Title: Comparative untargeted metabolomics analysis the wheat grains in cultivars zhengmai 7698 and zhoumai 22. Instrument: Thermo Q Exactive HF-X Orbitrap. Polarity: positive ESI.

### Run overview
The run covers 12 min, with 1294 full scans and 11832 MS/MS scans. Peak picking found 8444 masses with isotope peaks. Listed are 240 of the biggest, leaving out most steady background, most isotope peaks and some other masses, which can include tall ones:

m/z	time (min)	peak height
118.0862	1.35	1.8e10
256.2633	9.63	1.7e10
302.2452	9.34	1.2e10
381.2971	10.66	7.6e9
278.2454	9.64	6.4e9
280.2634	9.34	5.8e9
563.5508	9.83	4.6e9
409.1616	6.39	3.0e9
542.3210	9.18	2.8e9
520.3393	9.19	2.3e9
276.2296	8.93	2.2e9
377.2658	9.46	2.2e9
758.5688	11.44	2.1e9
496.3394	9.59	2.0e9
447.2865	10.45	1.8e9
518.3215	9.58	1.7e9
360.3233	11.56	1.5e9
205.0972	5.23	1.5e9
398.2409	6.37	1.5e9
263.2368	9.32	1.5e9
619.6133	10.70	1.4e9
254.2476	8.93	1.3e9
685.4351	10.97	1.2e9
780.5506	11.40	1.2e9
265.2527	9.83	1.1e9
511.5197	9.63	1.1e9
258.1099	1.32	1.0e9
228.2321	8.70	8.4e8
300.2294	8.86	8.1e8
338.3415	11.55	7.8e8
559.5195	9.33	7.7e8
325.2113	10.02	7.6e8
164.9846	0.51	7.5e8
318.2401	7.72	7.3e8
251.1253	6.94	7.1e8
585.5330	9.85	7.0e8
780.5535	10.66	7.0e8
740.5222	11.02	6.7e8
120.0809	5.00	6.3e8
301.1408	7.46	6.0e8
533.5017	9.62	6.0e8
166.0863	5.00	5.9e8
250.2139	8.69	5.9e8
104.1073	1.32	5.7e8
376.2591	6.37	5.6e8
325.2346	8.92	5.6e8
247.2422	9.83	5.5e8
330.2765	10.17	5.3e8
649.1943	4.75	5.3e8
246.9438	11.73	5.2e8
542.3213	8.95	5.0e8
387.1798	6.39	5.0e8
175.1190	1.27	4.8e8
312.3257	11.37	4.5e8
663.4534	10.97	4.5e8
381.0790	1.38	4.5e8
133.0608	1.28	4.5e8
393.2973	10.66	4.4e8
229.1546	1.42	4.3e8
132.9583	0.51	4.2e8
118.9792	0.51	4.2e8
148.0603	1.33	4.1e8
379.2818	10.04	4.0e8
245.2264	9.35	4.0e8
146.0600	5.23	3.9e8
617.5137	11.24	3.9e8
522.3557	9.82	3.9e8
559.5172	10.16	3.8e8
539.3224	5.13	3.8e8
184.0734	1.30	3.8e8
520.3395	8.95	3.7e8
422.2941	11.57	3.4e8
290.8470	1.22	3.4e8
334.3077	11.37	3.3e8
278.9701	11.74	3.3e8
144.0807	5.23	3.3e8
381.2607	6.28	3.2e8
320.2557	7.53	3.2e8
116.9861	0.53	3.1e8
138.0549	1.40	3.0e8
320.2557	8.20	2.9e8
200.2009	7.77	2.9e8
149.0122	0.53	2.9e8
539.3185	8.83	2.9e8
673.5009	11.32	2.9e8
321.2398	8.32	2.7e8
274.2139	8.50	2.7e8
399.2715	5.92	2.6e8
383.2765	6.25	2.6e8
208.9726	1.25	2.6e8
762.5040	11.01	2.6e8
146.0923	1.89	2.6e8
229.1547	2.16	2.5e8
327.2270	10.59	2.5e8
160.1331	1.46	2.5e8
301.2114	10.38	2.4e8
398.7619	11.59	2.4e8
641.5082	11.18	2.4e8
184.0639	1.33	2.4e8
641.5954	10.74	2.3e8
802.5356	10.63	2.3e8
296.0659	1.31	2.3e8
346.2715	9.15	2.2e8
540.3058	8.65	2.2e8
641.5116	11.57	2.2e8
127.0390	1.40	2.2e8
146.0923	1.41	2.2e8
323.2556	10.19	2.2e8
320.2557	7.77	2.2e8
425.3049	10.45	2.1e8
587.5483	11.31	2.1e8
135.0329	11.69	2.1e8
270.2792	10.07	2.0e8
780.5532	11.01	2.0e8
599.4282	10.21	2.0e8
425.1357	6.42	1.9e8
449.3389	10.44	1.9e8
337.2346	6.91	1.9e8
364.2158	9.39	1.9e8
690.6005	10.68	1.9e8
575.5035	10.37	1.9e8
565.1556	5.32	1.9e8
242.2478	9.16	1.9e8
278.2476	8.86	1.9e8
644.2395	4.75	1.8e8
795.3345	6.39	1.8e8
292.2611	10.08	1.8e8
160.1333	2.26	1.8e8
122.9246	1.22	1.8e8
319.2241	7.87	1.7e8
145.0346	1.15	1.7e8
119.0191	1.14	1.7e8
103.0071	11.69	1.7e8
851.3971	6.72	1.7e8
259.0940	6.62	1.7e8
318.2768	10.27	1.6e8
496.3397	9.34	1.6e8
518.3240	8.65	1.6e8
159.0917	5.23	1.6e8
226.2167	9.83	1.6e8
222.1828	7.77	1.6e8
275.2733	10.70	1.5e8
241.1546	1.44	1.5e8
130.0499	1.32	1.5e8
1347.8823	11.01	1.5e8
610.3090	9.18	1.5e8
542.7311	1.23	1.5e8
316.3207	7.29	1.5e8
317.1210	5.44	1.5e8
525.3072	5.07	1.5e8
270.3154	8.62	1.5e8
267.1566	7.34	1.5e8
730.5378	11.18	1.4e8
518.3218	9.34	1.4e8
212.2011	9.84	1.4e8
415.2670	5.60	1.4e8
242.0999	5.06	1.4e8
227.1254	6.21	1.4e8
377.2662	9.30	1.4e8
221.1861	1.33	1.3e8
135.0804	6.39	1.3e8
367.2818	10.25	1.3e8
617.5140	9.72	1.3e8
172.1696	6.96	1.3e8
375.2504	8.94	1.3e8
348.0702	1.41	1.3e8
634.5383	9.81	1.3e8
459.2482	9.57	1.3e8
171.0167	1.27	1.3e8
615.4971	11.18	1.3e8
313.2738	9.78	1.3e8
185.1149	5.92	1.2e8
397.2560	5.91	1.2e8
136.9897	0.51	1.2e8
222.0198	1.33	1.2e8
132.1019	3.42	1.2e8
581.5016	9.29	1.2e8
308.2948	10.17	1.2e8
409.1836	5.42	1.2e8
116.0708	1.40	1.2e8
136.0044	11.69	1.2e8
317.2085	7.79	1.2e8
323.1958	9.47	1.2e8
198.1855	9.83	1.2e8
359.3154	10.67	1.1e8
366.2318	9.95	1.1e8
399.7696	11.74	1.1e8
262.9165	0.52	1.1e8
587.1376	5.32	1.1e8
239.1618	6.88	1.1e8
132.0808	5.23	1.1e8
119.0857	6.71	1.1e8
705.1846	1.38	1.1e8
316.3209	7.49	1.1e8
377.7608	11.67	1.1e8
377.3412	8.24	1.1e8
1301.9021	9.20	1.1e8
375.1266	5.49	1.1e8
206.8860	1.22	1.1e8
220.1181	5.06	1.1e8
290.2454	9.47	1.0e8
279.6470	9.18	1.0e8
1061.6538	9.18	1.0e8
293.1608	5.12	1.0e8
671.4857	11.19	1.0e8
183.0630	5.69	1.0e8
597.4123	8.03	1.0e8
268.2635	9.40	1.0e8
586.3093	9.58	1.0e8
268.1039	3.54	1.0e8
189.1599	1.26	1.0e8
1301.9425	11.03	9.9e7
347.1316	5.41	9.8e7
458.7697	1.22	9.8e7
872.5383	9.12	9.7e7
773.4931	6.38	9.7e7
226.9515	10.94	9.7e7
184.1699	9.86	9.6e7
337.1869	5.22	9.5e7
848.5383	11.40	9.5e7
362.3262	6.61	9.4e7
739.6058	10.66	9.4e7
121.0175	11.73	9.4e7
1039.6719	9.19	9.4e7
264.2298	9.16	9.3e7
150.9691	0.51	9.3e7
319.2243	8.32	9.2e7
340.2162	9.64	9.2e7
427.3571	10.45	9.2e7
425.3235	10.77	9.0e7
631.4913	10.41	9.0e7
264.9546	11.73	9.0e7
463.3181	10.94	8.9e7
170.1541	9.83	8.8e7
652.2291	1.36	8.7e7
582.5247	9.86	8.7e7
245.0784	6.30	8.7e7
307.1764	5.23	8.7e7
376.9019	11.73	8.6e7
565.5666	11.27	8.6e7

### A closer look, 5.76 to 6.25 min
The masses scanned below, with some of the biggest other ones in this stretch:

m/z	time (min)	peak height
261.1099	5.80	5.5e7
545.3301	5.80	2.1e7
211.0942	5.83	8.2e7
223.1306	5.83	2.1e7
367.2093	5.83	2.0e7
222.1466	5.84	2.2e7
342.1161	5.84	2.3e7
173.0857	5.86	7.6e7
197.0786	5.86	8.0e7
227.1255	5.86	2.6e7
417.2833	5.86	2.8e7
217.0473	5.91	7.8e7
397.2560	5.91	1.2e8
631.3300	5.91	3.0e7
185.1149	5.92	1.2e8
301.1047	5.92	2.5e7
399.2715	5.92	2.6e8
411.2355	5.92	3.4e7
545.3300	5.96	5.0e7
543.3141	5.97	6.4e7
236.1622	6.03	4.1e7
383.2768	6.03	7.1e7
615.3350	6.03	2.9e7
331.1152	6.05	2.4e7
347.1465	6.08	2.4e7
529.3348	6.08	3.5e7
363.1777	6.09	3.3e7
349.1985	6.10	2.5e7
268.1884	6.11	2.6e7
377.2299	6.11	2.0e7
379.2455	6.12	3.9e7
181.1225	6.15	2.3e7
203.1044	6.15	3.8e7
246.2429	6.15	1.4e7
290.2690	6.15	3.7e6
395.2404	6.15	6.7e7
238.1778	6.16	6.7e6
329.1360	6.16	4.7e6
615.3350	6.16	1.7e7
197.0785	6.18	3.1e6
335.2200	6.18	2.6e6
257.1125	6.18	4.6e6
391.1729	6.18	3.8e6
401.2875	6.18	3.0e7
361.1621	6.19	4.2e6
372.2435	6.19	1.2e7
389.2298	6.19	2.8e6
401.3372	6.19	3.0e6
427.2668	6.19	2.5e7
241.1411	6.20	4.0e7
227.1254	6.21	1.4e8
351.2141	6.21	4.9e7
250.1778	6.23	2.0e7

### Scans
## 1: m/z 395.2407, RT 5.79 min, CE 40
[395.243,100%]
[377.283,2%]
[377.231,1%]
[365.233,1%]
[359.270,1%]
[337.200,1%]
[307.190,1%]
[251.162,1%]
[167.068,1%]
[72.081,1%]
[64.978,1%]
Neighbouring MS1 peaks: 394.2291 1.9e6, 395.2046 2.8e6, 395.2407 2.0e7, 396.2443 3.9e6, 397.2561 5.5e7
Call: Ion formula probably C20H36NaO6+.

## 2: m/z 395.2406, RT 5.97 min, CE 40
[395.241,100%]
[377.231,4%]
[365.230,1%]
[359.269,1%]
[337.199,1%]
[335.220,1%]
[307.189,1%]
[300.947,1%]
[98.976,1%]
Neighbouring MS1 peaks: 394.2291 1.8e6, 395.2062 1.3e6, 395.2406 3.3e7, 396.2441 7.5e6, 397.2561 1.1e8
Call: Ion formula C20H36NaO6+; adduct and structure open.
Peaks: 307.189 C16H28NaO4+ loss of C4H8O2; 335.220 C18H32NaO4+ loss of C2H4O2; 337.199 C17H30NaO5+ loss of C3H6O; 365.230 C19H34NaO5+ loss of CH2O; 377.231 C20H34NaO5+ loss of H2O; 395.241 precursor

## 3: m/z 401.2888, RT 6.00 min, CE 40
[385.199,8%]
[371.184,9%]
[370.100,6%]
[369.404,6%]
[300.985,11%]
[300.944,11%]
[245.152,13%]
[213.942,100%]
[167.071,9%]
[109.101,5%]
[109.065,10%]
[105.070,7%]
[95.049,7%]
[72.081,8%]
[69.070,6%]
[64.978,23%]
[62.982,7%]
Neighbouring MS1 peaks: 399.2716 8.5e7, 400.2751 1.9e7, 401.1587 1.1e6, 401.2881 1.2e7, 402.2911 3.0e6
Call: Fragments with one fitting formula: 109.101 C8H13+, 105.070 C8H9+, 95.049 C6H7O+, 72.081 C4H10N+, 69.070 C5H9+.

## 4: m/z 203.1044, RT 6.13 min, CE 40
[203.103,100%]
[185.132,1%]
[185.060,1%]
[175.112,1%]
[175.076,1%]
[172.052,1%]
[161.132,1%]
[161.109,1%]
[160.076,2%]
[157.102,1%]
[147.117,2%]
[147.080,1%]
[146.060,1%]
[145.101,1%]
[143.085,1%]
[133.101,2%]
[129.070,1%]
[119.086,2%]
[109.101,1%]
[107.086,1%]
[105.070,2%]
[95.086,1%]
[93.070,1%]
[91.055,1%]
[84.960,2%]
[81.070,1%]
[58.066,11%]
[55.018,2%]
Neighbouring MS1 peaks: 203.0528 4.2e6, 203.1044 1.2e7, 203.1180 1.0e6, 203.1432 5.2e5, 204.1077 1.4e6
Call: Fragments with one fitting formula: 147.117 C11H15+, 133.101 C10H13+, 129.070 C10H9+, 119.086 C9H11+, 109.101 C8H13+, 107.086 C8H11+, 105.070 C8H9+, 95.086 C7H11+, 93.070 C7H9+, 91.055 C7H7+, 81.070 C6H9+, 58.066 C3H8N+, 55.018 C3H3O+.

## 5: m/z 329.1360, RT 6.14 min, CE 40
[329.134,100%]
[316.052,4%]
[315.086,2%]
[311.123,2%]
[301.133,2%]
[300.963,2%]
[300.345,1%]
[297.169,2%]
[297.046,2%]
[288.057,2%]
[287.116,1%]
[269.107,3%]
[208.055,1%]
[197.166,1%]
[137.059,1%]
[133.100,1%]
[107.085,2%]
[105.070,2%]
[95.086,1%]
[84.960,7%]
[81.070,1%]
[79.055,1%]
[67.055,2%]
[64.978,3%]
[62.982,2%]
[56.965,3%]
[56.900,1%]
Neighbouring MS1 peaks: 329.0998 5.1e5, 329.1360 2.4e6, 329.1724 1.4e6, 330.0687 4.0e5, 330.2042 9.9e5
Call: Fragments with one fitting formula: 105.070 C8H9+, 95.086 C7H11+, 81.070 C6H9+, 67.055 C5H7+. The spectrum may be mixed.

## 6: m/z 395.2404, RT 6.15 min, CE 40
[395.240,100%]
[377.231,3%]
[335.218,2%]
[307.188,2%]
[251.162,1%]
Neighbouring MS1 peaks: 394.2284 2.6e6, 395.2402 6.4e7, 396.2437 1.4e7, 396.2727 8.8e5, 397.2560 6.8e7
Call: Ion formula probably C20H36NaO6+.
Peaks: 251.162 C13H24NaO3+ loss of C7H12O3; 307.188 C16H28NaO4+ loss of C4H8O2; 377.231 C20H34NaO5+ loss of H2O; 395.240 precursor

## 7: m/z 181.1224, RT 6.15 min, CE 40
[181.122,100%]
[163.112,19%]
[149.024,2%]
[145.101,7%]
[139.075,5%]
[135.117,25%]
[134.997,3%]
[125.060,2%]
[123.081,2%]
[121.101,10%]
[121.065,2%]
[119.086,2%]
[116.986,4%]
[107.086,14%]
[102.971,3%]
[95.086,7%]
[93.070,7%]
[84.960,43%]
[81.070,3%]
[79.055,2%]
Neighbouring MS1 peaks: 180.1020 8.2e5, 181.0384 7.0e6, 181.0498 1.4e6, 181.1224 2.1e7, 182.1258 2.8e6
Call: [M+H]+ of C11H16O2; best candidate, uncertain: Dihydroactinidiolide, CC1(C)CCCC2(C)OC(=O)C=C12.
Peaks: 79.055 C6H7+ loss of C5H10O2; 81.070 C6H9+ loss of C5H8O2; 93.070 C7H9+ loss of C4H8O2; 95.086 C7H11+ loss of C4H6O2; 107.086 C8H11+ loss of C3H6O2; 119.086 C9H11+ loss of C2H6O2; 121.065 C8H9O+ loss of C3H8O; 121.101 C9H13+ loss of C2H4O2; 123.081 C8H11O+ loss of C3H6O; 125.060 C7H9O2+ loss of C4H8; 135.117 C10H15+ loss of CH2O2; 139.075 C8H11O2+ loss of C3H6; 145.101 C11H13+ loss of 2 H2O; 163.112 C11H15O+ loss of H2O; 181.122 precursor
Possible structures for C11H16O2 [M+H]+ (probability): Dihydroactinidiolide, CC1(C)CCCC2(C)OC(=O)C=C12 0.57; 6,6,8-trimethyl-2-oxabicyclo[3.3.1]non-7-en-3-one, CC1=CC(C)(C)C2CC(=O)OC1C2 0.05; CC1=C(C)C2(C)CC(=O)OC2(C)C1 0.03; 2-(3,3-dimethyl-2-bicyclo[2.2.1]heptanylidene)acetic acid, CC1(C)C(=CC(=O)O)C2CCC1C2 0.03; something else 0.32

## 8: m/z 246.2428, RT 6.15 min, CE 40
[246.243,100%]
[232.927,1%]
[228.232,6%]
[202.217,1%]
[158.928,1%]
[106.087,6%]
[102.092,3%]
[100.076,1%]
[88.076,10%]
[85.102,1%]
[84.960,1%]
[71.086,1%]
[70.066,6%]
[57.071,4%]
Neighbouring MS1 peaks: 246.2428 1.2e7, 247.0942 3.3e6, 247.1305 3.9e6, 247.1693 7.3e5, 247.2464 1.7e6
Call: Ion formula C14H32NO2+; adduct and structure open.
Peaks: 57.071 C4H9+ loss of C10H23NO2; 71.086 C5H11+ loss of C9H21NO2; 85.102 C6H13+ loss of C8H19NO2; 202.217 C12H28NO+ loss of C2H4O; 228.232 C14H30NO+ loss of H2O; 246.243 precursor

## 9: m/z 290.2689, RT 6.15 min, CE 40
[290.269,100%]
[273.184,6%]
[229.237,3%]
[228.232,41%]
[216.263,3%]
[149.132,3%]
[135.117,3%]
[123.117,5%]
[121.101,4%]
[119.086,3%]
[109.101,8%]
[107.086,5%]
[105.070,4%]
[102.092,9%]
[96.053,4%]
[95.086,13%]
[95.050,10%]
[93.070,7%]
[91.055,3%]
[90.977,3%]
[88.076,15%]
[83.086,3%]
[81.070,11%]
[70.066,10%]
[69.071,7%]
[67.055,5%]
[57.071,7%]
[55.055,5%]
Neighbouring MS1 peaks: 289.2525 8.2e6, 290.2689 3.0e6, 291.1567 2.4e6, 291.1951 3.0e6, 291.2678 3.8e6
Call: Ion formula probably C16H36NO3+.
Peaks: 55.055 C4H7+; 57.071 C4H9+; 67.055 C5H7+; 69.071 C5H9+; 81.070 C6H9+; 83.086 C6H11+; 91.055 C7H7+; 93.070 C7H9+; 95.050 C6H7O+; 95.086 C7H11+; 105.070 C8H9+; 107.086 C8H11+; 109.101 C8H13+; 119.086 C9H11+; 121.101 C9H13+; 123.117 C9H15+; 135.117 C10H15+; 149.132 C11H17+; 228.232 C14H30NO+ loss of C2H6O2; 290.269 precursor

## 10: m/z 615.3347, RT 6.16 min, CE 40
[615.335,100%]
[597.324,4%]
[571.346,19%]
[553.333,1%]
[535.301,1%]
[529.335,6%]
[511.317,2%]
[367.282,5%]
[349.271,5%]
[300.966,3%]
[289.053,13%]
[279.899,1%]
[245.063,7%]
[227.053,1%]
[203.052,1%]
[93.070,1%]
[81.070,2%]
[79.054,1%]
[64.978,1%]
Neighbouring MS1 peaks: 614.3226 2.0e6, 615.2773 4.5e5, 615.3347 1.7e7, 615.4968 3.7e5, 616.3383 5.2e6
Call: C29H52NaO12+; most likely C29H52O12 as [M+Na]+. No structure assigned.
Peaks: 79.054 C6H7+; 81.070 C6H9+; 93.070 C7H9+; 227.053 C8H12NaO6+; 245.063 C8H14NaO7+; 289.053 C9H14NaO9+; 349.271 C20H38NaO3+; 367.282 C20H40NaO4+; 529.335 C26H50NaO9+ loss of C3H2O3; 571.346 C28H52NaO10+ loss of CO2; 597.324 C29H50NaO11+ loss of H2O; 615.335 precursor

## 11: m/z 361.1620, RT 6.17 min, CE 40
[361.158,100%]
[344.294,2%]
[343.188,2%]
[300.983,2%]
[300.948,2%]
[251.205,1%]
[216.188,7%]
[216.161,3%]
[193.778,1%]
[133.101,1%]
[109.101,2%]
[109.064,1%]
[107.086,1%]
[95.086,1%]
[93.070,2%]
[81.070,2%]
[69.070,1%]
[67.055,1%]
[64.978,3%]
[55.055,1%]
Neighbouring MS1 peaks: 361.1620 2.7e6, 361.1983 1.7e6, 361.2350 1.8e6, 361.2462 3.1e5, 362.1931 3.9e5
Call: Fragments with one fitting formula: 133.101 C10H13+, 107.086 C8H11+, 95.086 C7H11+, 93.070 C7H9+, 81.070 C6H9+, 69.070 C5H9+, 67.055 C5H7+, 55.055 C4H7+. The spectrum may be mixed.

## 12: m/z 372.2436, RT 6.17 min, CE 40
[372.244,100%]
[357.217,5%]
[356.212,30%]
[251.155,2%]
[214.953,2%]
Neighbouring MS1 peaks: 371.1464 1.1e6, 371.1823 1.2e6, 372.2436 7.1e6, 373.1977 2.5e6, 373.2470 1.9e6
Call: Ion formula C25H30N3+; adduct and structure open. Likely class: Benzene and substituted derivatives.
Peaks: 251.155 C17H19N2+ loss of C8H11N; 356.212 C24H26N3+ loss of CH4; 372.244 precursor

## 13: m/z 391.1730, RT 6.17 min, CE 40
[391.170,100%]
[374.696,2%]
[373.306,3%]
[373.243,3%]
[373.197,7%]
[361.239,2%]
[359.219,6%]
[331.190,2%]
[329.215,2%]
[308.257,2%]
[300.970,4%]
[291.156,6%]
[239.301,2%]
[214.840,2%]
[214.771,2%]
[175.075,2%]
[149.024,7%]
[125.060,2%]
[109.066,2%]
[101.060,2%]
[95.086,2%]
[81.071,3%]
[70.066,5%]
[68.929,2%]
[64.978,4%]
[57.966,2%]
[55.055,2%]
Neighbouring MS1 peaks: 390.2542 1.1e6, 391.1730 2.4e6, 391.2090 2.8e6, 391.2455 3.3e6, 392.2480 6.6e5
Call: Fragments with one fitting formula: 125.060 C7H9O2+, 109.066 C7H9O+, 101.060 C5H9O2+, 95.086 C7H11+, 81.071 C6H9+, 70.066 C4H8N+. Commonly read as 70.066 (proline immonium), though other structures fit. The spectrum may be mixed.

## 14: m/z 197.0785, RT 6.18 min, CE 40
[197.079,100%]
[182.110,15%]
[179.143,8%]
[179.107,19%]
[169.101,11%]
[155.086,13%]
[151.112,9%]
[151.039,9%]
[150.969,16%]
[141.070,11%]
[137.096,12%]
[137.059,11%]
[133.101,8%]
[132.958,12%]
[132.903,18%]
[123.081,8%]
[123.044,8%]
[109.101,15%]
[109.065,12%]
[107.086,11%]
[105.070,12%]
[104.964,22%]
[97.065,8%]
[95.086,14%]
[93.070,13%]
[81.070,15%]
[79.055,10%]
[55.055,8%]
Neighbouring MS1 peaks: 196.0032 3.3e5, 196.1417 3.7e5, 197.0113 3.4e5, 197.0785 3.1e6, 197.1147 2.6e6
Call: Ion formula probably C8H14NaO4+. This spectrum alone may not be enough to confirm it. The spectrum may be mixed.

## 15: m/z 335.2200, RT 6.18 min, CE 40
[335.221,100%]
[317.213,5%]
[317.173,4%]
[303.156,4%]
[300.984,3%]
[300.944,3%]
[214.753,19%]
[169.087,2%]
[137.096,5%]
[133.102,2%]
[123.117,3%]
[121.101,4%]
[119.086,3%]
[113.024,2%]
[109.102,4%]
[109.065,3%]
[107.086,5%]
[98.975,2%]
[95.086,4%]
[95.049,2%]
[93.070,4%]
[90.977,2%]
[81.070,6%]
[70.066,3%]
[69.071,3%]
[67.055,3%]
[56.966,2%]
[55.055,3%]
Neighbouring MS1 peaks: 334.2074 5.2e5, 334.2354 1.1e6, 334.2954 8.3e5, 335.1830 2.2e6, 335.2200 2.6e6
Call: Fragments with one fitting formula: 169.087 C9H13O3+, 137.096 C9H13O+, 133.102 C10H13+, 123.117 C9H15+, 121.101 C9H13+, 119.086 C9H11+, 113.024 C5H5O3+, 109.102 C8H13+, 109.065 C7H9O+, 107.086 C8H11+, 95.086 C7H11+, 95.049 C6H7O+, 93.070 C7H9+, 81.070 C6H9+, 70.066 C4H8N+, 69.071 C5H9+, 67.055 C5H7+, 55.055 C4H7+. Commonly read as 70.066 (proline immonium), though other structures fit. The spectrum may be mixed.

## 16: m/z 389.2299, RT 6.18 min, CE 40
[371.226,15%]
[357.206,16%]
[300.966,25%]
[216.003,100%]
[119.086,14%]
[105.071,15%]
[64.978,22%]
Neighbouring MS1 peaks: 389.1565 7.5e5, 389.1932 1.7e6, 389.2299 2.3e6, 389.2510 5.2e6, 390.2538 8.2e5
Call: Ion formula probably C21H34NaO5+. Another ion of the same compound would help confirm this. The spectrum may be mixed.

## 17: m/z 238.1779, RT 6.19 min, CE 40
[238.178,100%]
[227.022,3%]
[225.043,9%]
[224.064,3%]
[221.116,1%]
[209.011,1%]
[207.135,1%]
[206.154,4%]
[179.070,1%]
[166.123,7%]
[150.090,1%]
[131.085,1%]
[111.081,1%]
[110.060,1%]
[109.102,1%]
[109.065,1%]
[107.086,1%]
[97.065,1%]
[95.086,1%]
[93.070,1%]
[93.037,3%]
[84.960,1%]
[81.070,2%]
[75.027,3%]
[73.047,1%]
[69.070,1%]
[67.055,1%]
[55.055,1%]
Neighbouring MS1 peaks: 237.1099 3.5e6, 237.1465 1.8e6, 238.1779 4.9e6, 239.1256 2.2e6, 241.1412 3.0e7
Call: Mass differences fit CH5N to 207.135. Fragments with one fitting formula: 69.070 C5H9+, 55.055 C4H7+.

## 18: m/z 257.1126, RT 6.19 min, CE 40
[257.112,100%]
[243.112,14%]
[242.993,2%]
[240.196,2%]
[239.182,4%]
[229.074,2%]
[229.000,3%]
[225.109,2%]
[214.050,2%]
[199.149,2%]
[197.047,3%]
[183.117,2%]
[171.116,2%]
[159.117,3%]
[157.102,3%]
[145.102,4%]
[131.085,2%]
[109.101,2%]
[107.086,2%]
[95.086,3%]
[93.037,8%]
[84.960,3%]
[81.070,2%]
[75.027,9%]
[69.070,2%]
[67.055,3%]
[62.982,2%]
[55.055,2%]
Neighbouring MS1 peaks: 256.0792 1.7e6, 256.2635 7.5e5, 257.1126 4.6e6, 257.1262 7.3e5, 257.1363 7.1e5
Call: Fragments with one fitting formula: 157.102 C12H13+, 145.102 C11H13+, 109.101 C8H13+, 95.086 C7H11+, 81.070 C6H9+, 69.070 C5H9+, 67.055 C5H7+, 55.055 C4H7+.

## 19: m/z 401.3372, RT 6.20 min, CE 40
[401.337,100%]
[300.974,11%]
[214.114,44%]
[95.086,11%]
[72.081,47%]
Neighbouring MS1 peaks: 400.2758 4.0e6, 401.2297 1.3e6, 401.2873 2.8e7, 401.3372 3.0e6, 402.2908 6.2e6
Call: C22H45N2O4+; most likely C22H44N2O4 as [M+H]+. No structure assigned. A better scan would help confirm this. The spectrum may be mixed.
Peaks: 72.081 C4H10N+; 95.086 C7H11+; 401.337 precursor

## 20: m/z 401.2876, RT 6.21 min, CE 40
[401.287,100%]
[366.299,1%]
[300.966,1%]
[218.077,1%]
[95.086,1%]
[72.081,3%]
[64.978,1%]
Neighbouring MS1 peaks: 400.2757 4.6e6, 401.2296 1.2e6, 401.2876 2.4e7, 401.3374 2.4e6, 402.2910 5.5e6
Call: Fragments with one fitting formula: 95.086 C7H11+, 72.081 C4H10N+.

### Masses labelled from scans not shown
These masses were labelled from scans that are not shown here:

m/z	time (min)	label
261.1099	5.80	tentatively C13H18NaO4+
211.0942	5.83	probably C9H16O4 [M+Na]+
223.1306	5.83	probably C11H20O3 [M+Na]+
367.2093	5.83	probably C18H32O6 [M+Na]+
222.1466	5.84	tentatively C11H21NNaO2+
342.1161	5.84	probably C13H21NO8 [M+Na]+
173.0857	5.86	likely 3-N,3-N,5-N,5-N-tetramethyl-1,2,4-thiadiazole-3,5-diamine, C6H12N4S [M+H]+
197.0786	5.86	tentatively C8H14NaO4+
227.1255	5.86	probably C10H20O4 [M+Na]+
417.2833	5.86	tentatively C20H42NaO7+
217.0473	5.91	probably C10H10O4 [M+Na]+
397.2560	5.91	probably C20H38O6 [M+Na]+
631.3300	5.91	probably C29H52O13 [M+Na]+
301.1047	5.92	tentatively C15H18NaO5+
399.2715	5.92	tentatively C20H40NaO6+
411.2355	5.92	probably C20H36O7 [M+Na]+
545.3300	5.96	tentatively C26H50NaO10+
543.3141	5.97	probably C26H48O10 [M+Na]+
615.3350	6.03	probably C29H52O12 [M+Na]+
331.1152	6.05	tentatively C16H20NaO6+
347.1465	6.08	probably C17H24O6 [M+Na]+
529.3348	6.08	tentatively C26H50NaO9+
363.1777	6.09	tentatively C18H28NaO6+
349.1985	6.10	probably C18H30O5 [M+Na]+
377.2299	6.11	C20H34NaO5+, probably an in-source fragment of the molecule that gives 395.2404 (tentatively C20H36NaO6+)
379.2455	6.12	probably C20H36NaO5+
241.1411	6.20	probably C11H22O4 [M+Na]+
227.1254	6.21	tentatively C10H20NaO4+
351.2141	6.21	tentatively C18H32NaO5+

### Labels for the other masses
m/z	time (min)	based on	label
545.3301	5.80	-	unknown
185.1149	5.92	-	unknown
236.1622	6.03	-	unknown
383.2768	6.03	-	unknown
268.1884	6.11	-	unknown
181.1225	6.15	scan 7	tentatively Dihydroactinidiolide, C11H16O2 [M+H]+
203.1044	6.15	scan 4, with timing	probably [M+Na]+ of the molecule that gives 181.1225 (tentatively Dihydroactinidiolide)
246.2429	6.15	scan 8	C14H32NO2+
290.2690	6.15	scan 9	tentatively C16H36NO3+
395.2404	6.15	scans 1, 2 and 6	tentatively C20H36NaO6+
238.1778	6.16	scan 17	unknown
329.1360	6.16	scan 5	unknown
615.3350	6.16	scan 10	probably C29H52O12 [M+Na]+
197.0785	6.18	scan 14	tentatively C8H14NaO4+ (the spectrum may be mixed)
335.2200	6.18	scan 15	unknown
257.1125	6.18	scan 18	unknown
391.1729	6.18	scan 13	unknown
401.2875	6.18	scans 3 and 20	unknown
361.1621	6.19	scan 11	unknown
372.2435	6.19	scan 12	C25H30N3+
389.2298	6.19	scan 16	tentatively C21H34NaO5+ (the spectrum may be mixed)
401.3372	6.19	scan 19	probably C22H44N2O4 [M+H]+ (the spectrum may be mixed)
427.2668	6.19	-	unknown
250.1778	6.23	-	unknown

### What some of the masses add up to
- At 6.15 min, 2 masses probably come from one molecule, tentatively Dihydroactinidiolide (C11H16O2): 181.1225 [M+H]+ and 203.1044 [M+Na]+.